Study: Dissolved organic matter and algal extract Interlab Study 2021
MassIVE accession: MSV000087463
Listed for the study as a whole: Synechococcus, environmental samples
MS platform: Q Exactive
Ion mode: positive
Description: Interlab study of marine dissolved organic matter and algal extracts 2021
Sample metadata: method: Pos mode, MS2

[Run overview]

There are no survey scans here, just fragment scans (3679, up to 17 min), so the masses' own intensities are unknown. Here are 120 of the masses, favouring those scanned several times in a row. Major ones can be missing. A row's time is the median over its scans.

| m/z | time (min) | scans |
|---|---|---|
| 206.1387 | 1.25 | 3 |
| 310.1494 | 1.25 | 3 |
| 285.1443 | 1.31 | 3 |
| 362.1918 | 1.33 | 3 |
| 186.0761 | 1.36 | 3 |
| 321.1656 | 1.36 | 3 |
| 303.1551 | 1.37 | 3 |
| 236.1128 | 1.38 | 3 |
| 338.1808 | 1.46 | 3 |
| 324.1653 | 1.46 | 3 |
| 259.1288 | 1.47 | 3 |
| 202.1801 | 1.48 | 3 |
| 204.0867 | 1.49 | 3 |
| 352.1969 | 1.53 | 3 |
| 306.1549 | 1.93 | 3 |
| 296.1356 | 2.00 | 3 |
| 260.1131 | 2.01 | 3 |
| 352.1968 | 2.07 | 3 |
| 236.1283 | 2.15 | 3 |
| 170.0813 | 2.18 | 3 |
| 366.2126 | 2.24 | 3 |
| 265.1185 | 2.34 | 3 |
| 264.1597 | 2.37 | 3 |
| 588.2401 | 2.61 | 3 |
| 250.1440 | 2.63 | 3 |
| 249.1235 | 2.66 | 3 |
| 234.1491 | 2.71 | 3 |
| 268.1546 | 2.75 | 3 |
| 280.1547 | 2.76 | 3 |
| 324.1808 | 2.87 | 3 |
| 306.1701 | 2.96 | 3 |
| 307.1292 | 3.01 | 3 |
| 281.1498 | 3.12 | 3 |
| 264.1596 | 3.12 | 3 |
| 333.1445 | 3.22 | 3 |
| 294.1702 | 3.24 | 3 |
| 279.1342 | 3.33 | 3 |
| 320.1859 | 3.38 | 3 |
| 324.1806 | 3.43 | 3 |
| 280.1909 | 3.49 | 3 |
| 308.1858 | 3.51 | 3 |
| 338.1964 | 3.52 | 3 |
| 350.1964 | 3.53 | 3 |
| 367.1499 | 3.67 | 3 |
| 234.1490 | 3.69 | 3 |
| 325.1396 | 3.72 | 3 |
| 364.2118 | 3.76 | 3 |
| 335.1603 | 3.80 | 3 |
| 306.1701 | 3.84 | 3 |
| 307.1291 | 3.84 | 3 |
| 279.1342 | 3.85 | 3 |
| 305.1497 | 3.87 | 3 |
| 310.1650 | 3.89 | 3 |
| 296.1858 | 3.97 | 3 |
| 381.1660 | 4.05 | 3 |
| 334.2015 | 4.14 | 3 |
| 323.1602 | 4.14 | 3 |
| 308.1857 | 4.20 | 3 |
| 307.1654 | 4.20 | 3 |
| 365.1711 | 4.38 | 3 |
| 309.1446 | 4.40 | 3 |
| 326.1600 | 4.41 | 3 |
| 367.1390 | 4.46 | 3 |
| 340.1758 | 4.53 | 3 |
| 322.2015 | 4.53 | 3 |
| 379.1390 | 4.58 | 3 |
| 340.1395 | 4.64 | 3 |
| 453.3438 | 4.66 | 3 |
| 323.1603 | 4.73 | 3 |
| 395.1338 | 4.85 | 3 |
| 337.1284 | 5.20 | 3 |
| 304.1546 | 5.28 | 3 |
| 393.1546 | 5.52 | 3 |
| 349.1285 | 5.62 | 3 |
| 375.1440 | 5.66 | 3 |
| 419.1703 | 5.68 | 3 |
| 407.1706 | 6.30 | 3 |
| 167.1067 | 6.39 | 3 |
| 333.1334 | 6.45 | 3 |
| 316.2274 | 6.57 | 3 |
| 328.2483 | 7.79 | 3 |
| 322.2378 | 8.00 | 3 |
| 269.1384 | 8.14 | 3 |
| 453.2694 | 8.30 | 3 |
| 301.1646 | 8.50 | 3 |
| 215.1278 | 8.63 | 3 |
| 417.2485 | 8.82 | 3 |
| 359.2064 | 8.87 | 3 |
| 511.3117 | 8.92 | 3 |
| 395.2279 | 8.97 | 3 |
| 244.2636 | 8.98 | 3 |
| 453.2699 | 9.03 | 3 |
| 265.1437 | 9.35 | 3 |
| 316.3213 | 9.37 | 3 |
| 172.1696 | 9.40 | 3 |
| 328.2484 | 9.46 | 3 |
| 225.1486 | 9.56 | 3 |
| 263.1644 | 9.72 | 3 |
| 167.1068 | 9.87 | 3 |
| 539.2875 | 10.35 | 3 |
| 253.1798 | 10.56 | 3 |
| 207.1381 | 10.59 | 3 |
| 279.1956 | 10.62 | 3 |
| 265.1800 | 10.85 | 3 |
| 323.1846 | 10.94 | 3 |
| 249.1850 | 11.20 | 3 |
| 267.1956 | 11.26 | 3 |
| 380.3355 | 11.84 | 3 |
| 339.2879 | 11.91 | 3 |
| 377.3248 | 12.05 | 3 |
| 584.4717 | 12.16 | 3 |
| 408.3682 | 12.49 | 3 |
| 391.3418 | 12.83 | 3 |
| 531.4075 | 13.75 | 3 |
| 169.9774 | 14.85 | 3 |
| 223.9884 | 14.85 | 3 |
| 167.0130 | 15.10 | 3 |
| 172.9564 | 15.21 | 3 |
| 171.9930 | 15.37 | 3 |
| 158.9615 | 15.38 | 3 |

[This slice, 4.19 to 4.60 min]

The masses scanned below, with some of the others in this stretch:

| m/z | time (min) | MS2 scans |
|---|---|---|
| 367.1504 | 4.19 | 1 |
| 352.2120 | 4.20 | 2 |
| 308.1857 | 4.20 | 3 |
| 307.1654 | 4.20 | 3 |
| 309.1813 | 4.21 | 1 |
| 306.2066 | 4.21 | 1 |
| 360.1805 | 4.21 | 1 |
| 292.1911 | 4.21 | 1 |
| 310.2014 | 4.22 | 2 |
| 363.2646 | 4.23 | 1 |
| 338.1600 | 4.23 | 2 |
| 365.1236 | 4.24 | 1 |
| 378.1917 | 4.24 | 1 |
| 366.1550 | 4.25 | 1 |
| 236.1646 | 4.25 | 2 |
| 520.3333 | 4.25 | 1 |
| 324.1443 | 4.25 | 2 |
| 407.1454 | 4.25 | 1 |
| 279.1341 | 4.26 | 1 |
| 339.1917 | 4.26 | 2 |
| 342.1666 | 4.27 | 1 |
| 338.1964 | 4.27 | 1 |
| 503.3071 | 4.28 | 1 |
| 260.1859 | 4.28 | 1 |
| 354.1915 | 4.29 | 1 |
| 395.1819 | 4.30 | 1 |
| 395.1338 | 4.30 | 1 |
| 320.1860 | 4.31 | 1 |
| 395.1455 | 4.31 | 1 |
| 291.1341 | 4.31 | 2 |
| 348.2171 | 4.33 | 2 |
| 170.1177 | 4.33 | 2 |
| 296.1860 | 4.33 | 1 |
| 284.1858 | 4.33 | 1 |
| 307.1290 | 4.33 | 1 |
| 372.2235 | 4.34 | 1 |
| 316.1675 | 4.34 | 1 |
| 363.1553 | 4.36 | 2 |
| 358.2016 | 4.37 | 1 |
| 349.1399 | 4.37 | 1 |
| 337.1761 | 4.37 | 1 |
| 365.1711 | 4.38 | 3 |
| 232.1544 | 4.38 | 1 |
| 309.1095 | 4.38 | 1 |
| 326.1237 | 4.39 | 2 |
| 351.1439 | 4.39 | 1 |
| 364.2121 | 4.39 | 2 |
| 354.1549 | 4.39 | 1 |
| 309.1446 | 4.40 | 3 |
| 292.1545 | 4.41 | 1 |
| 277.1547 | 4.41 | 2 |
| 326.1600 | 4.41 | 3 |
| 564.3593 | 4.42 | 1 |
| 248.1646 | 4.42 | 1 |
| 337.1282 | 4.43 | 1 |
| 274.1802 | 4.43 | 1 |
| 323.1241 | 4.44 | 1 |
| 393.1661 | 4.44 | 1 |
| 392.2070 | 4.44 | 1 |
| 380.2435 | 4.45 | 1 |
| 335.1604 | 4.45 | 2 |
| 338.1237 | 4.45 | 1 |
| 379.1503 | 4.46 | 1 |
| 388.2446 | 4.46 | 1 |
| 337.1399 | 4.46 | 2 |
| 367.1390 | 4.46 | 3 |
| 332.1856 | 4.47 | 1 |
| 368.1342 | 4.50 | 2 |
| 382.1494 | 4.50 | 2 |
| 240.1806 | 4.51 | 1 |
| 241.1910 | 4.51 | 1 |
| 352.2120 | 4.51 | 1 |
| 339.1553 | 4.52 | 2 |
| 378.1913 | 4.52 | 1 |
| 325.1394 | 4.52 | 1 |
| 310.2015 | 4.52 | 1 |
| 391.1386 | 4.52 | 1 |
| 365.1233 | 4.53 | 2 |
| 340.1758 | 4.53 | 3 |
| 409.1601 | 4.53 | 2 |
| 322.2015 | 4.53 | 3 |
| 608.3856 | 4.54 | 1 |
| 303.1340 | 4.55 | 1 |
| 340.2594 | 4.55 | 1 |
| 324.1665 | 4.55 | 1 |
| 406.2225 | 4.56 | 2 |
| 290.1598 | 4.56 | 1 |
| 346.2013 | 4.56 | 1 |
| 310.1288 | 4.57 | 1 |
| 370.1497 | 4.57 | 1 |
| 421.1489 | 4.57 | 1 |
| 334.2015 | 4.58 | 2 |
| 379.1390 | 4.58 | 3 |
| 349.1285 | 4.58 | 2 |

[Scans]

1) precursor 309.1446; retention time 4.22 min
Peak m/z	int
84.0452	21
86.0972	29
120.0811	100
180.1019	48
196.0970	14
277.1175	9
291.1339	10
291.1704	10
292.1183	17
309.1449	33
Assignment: Composition C15H21N2O5+; not identified further. Confidence 1.00. Class: Carboxylic acids and derivatives.
Peak formulas, by exact mass: 84.0452 = C4H6NO+; 86.0972 = C5H12N+; 120.0811 = C8H10N+; 180.1019 = C10H14NO2+; 196.0970 = C10H14NO3+; 291.1339 = C15H19N2O4+; 292.1183 = C15H18NO5+; 309.1449 = C15H21N2O5+ precursor

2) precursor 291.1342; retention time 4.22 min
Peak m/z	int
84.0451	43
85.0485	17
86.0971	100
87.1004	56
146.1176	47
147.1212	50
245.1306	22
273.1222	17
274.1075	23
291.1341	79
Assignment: C15H19N2O4+; most likely C15H18N2O4 as [M+H]+. No structure assigned.

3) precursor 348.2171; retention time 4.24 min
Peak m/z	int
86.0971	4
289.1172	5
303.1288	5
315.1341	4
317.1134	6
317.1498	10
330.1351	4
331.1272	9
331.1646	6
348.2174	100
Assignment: Tentative composition C20H30NO4+.

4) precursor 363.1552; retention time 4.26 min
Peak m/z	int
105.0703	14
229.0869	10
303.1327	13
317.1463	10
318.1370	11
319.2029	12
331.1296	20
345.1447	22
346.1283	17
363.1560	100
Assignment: Tentative composition C18H23N2O6+. Confidence 0.52.
Peak formulas, by exact mass: 105.0703 = C8H9+; 229.0869 = C14H13O3+; 331.1296 = C17H19N2O5+; 345.1447 = C18H21N2O5+; 346.1283 = C18H20NO6+; 363.1560 = C18H23N2O6+ precursor

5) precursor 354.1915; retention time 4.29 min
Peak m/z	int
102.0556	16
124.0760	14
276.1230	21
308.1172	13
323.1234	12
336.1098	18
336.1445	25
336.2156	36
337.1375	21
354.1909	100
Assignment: Tentative composition C18H28NO6+.

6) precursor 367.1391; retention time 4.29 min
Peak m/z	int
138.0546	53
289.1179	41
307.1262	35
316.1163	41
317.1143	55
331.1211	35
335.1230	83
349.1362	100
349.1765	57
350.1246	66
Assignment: Composition C18H23O8+; not identified further. This scan alone may not settle the call.

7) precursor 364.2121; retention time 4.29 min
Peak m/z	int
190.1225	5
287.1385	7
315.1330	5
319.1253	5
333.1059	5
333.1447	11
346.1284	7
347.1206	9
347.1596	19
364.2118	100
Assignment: Tentative composition C20H30NO5+.

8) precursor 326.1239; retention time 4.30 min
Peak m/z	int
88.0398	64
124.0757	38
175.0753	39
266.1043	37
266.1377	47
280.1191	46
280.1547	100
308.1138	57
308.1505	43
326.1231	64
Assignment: C15H20NO7+; most likely C15H19NO7 as [M+H]+. No structure assigned. Confidence 0.88.
Candidates for C15H19NO7 [M+H]+, with the chance of each: O=C(O)CCCC(NC(Cc1ccc(O)cc1)C(=O)O)C(=O)O, p=0.10; something else, p=0.90
Peak formulas, by exact mass: 88.0398 = C3H6NO2+; 124.0757 = C7H10NO+; 175.0753 = C11H11O2+; 266.1043 = C13H16NO5+; 280.1191 = C14H18NO5+; 308.1138 = C15H18NO6+; 326.1231 = C15H20NO7+ precursor

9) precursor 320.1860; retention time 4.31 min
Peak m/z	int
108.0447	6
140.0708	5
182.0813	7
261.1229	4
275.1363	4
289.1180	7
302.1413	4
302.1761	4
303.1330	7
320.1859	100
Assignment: Tentative composition C18H26NO4+. Confidence 0.65.
Peak formulas, by exact mass: 108.0447 = C6H6NO+; 140.0708 = C7H10NO2+; 182.0813 = C9H12NO3+; 302.1761 = C18H24NO3+; 320.1859 = C18H26NO4+ precursor

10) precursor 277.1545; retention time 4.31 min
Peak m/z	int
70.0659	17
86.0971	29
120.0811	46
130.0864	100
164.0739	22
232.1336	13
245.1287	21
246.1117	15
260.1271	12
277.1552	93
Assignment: C15H21N2O3+; most likely C15H20N2O3 as [M+H]+. No structure assigned. Confidence 0.95. Class: Carboxylic acids and derivatives.
Peak formulas, by exact mass: 70.0659 = C4H8N+; 86.0971 = C5H12N+; 120.0811 = C8H10N+; 130.0864 = C6H12NO2+; 232.1336 = C14H18NO2+; 245.1287 = C14H17N2O2+; 277.1552 = C15H21N2O3+ precursor

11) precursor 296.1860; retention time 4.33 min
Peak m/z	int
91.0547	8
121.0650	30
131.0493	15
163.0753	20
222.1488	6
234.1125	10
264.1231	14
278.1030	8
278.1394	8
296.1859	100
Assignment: C16H26NO4+; most likely C16H25NO4 as [M+H]+. No structure assigned. Confidence 0.72.
Peak formulas, by exact mass: 91.0547 = C7H7+; 121.0650 = C8H9O+; 131.0493 = C9H7O+; 163.0753 = C10H11O2+; 222.1488 = C13H20NO2+; 234.1125 = C13H16NO3+; 296.1859 = C16H26NO4+ precursor

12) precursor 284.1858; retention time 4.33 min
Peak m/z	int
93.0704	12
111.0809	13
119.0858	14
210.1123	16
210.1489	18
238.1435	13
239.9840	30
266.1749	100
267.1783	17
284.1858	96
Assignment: Composition C15H26NO4+; not identified further. Confidence 1.00.
Peak formulas, by exact mass: 93.0704 = C7H9+; 111.0809 = C7H11O+; 119.0858 = C9H11+; 210.1123 = C11H16NO3+; 210.1489 = C12H20NO2+; 266.1749 = C15H24NO3+; 284.1858 = C15H26NO4+ precursor

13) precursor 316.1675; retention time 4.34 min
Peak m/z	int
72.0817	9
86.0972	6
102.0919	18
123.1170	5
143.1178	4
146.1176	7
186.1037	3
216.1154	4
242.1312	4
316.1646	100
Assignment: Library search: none. Formula: undetermined. Fragments with one fitting formula: 123.1170 C9H15+, 102.0919 C5H12NO+, 86.0972 C5H12N+, 72.0817 C4H10N+.

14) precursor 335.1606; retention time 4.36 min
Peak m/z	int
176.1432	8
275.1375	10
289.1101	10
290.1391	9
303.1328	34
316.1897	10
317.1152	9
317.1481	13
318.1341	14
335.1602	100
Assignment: Tentative composition C17H23N2O5+. Confidence 0.51.
Peak formulas, by exact mass: 176.1432 = C12H18N+; 290.1391 = C16H20NO4+; 318.1341 = C17H20NO5+; 335.1602 = C17H23N2O5+ precursor

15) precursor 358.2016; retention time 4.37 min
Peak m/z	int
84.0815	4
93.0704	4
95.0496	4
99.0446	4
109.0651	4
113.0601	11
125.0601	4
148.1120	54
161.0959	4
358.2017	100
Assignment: Tentative composition C21H28NO4+. Confidence 0.83.
Peak formulas, by exact mass: 84.0815 = C5H10N+; 93.0704 = C7H9+; 95.0496 = C6H7O+; 99.0446 = C5H7O2+; 109.0651 = C7H9O+; 113.0601 = C6H9O2+; 125.0601 = C7H9O2+; 148.1120 = C10H14N+; 161.0959 = C11H13O+; 358.2017 = C21H28NO4+ precursor

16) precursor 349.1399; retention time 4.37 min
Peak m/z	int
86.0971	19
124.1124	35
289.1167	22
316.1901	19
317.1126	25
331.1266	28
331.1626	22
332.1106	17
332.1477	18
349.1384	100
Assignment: Tentative composition C17H21N2O6+. Confidence 0.54.
Peak formulas, by exact mass: 86.0971 = C5H12N+; 124.1124 = C8H14N+; 349.1384 = C17H21N2O6+ precursor

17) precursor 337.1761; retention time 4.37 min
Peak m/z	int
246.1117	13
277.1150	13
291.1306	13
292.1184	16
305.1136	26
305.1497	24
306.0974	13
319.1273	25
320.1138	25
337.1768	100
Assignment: Tentative composition C17H25N2O5+. Confidence 0.72.
Peak formulas, by exact mass: 292.1184 = C15H18NO5+; 305.1497 = C16H21N2O4+; 337.1768 = C17H25N2O5+ precursor

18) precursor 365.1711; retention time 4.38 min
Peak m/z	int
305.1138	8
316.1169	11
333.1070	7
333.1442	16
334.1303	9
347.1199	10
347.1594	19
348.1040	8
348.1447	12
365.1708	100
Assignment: Composition C18H25N2O6+; not identified further. Confidence 0.91.
Peak formulas, by exact mass: 305.1138 = C15H17N2O5+; 333.1442 = C17H21N2O5+; 334.1303 = C17H20NO6+; 348.1447 = C18H22NO6+; 365.1708 = C18H25N2O6+ precursor

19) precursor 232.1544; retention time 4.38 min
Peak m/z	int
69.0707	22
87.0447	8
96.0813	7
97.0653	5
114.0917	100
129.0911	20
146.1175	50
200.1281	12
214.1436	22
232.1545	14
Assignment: Composition C11H22NO4+; not identified further. Confidence 1.00. Class: Fatty Acyls.
Peak formulas, by exact mass: 69.0707 = C5H9+; 87.0447 = C4H7O2+; 96.0813 = C6H10N+; 97.0653 = C6H9O+; 114.0917 = C6H12NO+; 129.0911 = C7H13O2+; 146.1175 = C7H16NO2+; 200.1281 = C10H18NO3+; 214.1436 = C11H20NO3+; 232.1545 = C11H22NO4+ precursor

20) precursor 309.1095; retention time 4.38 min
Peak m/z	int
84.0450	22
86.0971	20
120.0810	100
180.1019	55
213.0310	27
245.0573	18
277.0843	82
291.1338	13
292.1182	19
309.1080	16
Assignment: Likely metal adduct ion. Confidence 0.51.

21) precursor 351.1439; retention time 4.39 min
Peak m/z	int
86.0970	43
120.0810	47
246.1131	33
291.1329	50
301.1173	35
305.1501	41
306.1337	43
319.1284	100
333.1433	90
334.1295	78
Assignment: Probably not a sample metabolite as such: calcium adduct ion, CaC13H26N3O4Na+. Confidence 0.56.

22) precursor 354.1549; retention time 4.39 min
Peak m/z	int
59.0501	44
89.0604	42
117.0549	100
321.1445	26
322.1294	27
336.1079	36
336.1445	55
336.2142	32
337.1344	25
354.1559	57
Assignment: Composition C17H24NO7+; not identified further. Confidence 1.00.
Peak formulas, by exact mass: 59.0501 = C3H7O+; 89.0604 = C4H9O2+; 117.0549 = C5H9O3+; 322.1294 = C16H20NO6+; 336.1445 = C17H22NO6+; 354.1559 = C17H24NO7+ precursor

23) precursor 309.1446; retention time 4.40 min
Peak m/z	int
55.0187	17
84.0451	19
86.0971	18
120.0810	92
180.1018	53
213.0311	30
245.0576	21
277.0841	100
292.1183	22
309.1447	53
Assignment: C15H21N2O5+; most likely C15H20N2O5 as [M+H]+. No structure assigned. Confidence 0.99. Class: Carboxylic acids and derivatives.
Peak formulas, by exact mass: 55.0187 = C3H3O+; 84.0451 = C4H6NO+; 86.0971 = C5H12N+; 120.0810 = C8H10N+; 180.1018 = C10H14NO2+; 292.1183 = C15H18NO5+; 309.1447 = C15H21N2O5+ precursor

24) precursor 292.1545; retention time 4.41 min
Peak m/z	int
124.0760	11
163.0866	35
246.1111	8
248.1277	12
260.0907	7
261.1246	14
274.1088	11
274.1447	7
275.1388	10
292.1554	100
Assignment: Tentative composition C16H22NO4+. This spectrum alone may not be enough to confirm it.

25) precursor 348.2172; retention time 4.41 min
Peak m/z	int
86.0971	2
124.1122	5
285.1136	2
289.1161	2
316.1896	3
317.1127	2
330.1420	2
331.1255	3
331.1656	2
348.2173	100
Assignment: Tentative composition C20H30NO4+.

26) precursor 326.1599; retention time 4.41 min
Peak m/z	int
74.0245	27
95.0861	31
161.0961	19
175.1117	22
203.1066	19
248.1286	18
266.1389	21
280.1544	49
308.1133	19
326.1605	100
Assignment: C16H24NO6+; most likely C16H23NO6 as [M+H]+. No structure assigned. Confidence 0.85. Class: Carboxylic acids and derivatives.
Peak formulas, by exact mass: 74.0245 = C2H4NO2+; 95.0861 = C7H11+; 161.0961 = C11H13O+; 175.1117 = C12H15O+; 203.1066 = C13H15O2+; 248.1286 = C14H18NO3+; 266.1389 = C14H20NO4+; 280.1544 = C15H22NO4+; 326.1605 = C16H24NO6+ precursor

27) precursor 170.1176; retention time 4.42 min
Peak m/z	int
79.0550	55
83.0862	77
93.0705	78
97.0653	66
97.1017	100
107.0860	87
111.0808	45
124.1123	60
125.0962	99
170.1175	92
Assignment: Composition C9H16NO2+; not identified further. Confidence 1.00.
Candidates for C9H17NO3 [M+H-H2O]+, with the chance of each: 9-amino-9-oxononanoic acid, NC(=O)CCCCCCCC(=O)O, p=0.10; something else, p=0.90
Peak formulas, by exact mass: 79.0550 = C6H7+; 83.0862 = C6H11+; 93.0705 = C7H9+; 97.0653 = C6H9O+; 97.1017 = C7H13+; 107.0860 = C8H11+; 111.0808 = C7H11O+; 124.1123 = C8H14N+; 125.0962 = C8H13O+; 170.1175 = C9H16NO2+ precursor

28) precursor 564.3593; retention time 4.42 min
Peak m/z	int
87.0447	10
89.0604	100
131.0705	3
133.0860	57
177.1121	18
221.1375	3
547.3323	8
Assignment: Neutral formula C24H50O13 ([M+NH4]+); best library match dodecaethylene glycol, SMILES OCCOCCOCCOCCOCCOCCOCCOCCOCCOCCOCCOCCO.
Peak formulas, by exact mass: 87.0447 = C4H7O2+; 89.0604 = C4H9O2+ from *CCOCCO; 131.0705 = C6H11O3+; 177.1121 = C8H17O4+ from *CCOCCOCCOCCO; 547.3323 = C24H51O13+

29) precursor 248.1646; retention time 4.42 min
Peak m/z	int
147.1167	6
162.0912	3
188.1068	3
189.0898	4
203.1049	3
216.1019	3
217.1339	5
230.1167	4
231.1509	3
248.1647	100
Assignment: Composition C15H22NO2+; not identified further. Confidence 0.97.
Peak formulas, by exact mass: 147.1167 = C11H15+; 162.0912 = C10H12NO+; 188.1068 = C12H14NO+; 248.1647 = C15H22NO2+ precursor

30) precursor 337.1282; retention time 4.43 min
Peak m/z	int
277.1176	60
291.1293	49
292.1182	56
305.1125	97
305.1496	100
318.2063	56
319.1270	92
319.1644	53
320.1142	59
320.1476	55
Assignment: Tentative composition C17H21O7+.

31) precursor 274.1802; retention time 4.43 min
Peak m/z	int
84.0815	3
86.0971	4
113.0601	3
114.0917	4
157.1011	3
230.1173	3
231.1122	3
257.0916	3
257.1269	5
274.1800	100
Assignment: Tentative composition C17H24NO2+. Confidence 0.52.
Peak formulas, by exact mass: 84.0815 = C5H10N+; 86.0971 = C5H12N+; 113.0601 = C6H9O2+; 114.0917 = C6H12NO+; 157.1011 = C12H13+; 274.1800 = C17H24NO2+ precursor

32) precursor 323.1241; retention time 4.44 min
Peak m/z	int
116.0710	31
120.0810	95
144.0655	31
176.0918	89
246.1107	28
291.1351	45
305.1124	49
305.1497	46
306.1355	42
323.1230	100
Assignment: C15H19N2O6+; most likely C15H18N2O6 as [M+H]+. No structure assigned. Confidence 0.85. Class: Carboxylic acids and derivatives.
Peak formulas, by exact mass: 116.0710 = C5H10NO2+; 120.0810 = C8H10N+; 144.0655 = C6H10NO3+; 176.0918 = C7H14NO4+; 323.1230 = C15H19N2O6+ precursor

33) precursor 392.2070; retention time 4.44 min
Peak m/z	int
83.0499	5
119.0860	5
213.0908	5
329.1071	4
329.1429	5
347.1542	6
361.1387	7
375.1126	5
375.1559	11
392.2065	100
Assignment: Tentative composition C21H30NO6+.

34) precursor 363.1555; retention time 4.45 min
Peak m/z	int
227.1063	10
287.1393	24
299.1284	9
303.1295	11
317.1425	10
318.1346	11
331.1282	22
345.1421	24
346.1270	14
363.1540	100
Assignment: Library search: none. Formula: undetermined. Losses from the precursor: CH3NO to 318.1346.

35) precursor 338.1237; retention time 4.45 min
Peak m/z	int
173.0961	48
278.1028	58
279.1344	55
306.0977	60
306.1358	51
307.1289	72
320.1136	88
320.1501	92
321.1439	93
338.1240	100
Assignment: Tentative composition C16H20NO7+. This scan alone may not settle the call. Confidence 0.71.
Peak formulas, by exact mass: 173.0961 = C12H13O+; 278.1028 = C14H16NO5+; 306.0977 = C15H16NO6+; 320.1136 = C16H18NO6+; 338.1240 = C16H20NO7+ precursor

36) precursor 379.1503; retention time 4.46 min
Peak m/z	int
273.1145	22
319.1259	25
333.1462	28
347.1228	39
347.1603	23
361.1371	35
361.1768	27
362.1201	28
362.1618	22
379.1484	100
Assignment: Tentative composition C18H23N2O7+. This spectrum alone may not be enough to confirm it. Confidence 0.58.
Peak formulas, by exact mass: 333.1462 = C17H21N2O5+; 379.1484 = C18H23N2O7+ precursor

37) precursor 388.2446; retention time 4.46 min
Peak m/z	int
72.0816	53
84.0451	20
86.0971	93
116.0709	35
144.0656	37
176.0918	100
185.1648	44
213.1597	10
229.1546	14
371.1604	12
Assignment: C18H34N3O6+; most likely C18H33N3O6 as [M+H]+. No structure assigned. Confidence 1.00.
Peak formulas, by exact mass: 72.0816 = C4H10N+; 84.0451 = C4H6NO+; 86.0971 = C5H12N+; 116.0709 = C5H10NO2+; 144.0656 = C6H10NO3+; 176.0918 = C7H14NO4+; 185.1648 = C10H21N2O+; 213.1597 = C11H21N2O2+; 229.1546 = C11H21N2O3+

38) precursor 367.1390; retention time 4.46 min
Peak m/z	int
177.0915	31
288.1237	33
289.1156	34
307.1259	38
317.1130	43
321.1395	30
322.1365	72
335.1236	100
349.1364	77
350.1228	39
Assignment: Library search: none. Formula: undetermined.

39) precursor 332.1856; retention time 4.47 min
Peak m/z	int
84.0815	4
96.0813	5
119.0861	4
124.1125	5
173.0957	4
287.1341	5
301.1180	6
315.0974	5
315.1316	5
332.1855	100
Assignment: Tentative composition C19H26NO4+. Confidence 0.72.
Peak formulas, by exact mass: 119.0861 = C9H11+; 173.0957 = C12H13O+; 332.1855 = C19H26NO4+ precursor

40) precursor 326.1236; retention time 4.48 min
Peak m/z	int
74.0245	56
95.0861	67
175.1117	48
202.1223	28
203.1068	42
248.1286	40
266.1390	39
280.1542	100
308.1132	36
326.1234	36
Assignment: Tentative composition C15H20NO7+. Confidence 0.75.
Peak formulas, by exact mass: 74.0245 = C2H4NO2+; 95.0861 = C7H11+; 175.1117 = C12H15O+; 203.1068 = C13H15O2+; 248.1286 = C14H18NO3+; 308.1132 = C15H18NO6+; 326.1234 = C15H20NO7+ precursor

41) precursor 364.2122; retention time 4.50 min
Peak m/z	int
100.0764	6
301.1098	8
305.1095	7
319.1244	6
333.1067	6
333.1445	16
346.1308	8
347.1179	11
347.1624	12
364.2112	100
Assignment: Composition C20H30NO5+; not identified further.

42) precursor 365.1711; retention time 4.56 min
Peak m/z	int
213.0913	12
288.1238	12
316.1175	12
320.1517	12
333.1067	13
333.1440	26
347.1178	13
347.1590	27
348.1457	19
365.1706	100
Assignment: Tentative composition C18H25N2O6+. Confidence 0.54.
Peak formulas, by exact mass: 213.0913 = C14H13O2+; 288.1238 = C16H18NO4+; 320.1517 = C17H22NO5+; 348.1457 = C18H22NO6+; 365.1706 = C18H25N2O6+ precursor

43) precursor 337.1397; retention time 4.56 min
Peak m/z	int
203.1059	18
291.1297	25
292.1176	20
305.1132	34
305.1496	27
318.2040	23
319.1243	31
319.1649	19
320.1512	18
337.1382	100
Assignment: Tentative composition C16H21N2O6+. Confidence 0.54.
Peak formulas, by exact mass: 305.1132 = C15H17N2O5+; 337.1382 = C16H21N2O6+ precursor

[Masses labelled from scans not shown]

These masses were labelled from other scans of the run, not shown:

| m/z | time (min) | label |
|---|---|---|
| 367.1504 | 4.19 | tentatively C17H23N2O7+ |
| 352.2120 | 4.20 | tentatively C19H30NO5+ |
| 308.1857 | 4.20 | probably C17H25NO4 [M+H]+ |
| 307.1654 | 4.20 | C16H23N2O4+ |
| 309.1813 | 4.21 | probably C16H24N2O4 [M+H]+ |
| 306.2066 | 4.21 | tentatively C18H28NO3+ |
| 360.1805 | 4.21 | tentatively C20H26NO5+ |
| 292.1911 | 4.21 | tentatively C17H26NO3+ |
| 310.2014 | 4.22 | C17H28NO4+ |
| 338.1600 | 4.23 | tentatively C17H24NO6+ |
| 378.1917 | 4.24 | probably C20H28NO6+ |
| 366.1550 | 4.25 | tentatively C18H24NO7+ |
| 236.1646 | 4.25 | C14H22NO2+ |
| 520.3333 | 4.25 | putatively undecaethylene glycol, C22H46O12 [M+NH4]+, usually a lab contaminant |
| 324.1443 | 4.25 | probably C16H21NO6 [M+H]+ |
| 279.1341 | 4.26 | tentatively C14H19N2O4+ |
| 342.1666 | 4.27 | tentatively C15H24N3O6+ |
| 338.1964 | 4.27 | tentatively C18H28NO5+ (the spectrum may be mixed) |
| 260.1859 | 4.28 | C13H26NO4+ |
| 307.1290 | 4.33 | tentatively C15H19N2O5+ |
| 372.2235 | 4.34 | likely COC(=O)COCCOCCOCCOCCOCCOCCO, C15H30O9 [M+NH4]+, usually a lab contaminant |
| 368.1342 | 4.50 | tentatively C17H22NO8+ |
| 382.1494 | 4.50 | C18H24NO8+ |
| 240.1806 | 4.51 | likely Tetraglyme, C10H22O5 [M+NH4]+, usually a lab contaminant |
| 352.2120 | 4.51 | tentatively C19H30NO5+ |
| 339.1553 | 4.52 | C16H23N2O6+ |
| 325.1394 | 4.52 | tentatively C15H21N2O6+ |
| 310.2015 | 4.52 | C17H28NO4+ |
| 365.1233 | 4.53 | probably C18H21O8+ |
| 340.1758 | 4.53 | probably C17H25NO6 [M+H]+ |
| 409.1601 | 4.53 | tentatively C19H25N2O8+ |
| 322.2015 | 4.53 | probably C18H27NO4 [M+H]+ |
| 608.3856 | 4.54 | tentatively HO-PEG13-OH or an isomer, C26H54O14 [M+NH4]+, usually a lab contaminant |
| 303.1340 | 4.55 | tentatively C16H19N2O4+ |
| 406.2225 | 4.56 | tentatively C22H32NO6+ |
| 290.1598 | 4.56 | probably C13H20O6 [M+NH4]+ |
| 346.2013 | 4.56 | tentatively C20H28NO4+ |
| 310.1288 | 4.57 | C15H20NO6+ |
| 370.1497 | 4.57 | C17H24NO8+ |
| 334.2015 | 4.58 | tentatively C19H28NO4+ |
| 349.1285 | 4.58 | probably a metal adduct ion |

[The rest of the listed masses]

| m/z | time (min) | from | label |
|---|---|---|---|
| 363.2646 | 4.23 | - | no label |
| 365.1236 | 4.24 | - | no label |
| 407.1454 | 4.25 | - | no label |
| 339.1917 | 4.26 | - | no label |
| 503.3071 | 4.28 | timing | probably [M+H]+ of the molecule that gives 520.3333 (putatively undecaethylene glycol), usually a lab contaminant |
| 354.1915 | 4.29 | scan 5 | tentatively C18H28NO6+ |
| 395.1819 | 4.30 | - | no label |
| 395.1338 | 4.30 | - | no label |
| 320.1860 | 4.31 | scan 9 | tentatively C18H26NO4+ |
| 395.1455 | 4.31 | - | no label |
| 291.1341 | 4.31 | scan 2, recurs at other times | probably C15H18N2O4 [M+H]+ (perhaps background, or a peak's tail) |
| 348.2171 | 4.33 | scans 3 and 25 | tentatively C20H30NO4+ |
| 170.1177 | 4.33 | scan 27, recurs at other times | C9H16NO2+ (perhaps background, or a peak's tail) |
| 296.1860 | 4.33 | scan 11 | probably C16H25NO4 [M+H]+ |
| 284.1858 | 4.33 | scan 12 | C15H26NO4+ |
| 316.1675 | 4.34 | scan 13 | no label |
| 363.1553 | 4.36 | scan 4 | tentatively C18H23N2O6+ |
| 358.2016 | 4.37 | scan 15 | tentatively C21H28NO4+ |
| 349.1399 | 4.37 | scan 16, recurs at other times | tentatively C17H21N2O6+ (perhaps background, or a peak's tail) |
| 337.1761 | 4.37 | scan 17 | tentatively C17H25N2O5+ |
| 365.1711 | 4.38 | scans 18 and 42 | C18H25N2O6+ |
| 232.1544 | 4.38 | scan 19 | C11H22NO4+ |
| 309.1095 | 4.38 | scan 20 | probably a metal adduct ion |
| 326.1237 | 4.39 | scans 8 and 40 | probably C15H19NO7 [M+H]+ |
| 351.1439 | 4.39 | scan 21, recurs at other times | probably a calcium adduct ion (perhaps background, or a peak's tail) |
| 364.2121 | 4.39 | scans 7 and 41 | tentatively C20H30NO5+ |
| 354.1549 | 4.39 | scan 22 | C17H24NO7+ |
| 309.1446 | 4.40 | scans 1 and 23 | probably C15H20N2O5 [M+H]+ |
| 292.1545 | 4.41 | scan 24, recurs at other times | tentatively C16H22NO4+ (perhaps background, or a peak's tail) |
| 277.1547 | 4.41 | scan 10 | probably C15H20N2O3 [M+H]+ |
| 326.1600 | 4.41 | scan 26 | probably C16H23NO6 [M+H]+ |
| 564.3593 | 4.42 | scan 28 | putatively dodecaethylene glycol, C24H50O13 [M+NH4]+, usually a lab contaminant |
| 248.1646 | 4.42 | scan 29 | C15H22NO2+ |
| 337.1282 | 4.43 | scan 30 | tentatively C17H21O7+ |
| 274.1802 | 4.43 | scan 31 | tentatively C17H24NO2+ |
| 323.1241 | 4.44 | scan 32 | probably C15H18N2O6 [M+H]+ |
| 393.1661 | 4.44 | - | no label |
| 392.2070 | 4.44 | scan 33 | tentatively C21H30NO6+ |
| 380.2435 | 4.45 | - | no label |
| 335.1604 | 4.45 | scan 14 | tentatively C17H23N2O5+ |
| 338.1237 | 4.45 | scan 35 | tentatively C16H20NO7+ |
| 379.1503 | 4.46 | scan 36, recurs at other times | tentatively C18H23N2O7+ (perhaps background, or a peak's tail) |
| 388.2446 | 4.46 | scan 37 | probably C18H33N3O6 [M+H]+ |
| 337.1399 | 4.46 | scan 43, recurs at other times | tentatively C16H21N2O6+ (perhaps background, or a peak's tail) |
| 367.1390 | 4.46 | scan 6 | probably C18H23O8+ |
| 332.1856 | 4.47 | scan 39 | tentatively C19H26NO4+ |
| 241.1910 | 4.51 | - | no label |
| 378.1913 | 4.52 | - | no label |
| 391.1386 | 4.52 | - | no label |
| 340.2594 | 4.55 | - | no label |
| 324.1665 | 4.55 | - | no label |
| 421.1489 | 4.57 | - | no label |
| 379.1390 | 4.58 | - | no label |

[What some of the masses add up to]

- At 4.25 min, 2 masses probably come from one molecule, putatively undecaethylene glycol (C22H46O12), usually a lab contaminant: 520.3333 [M+NH4]+ and 503.3071 [M+H]+.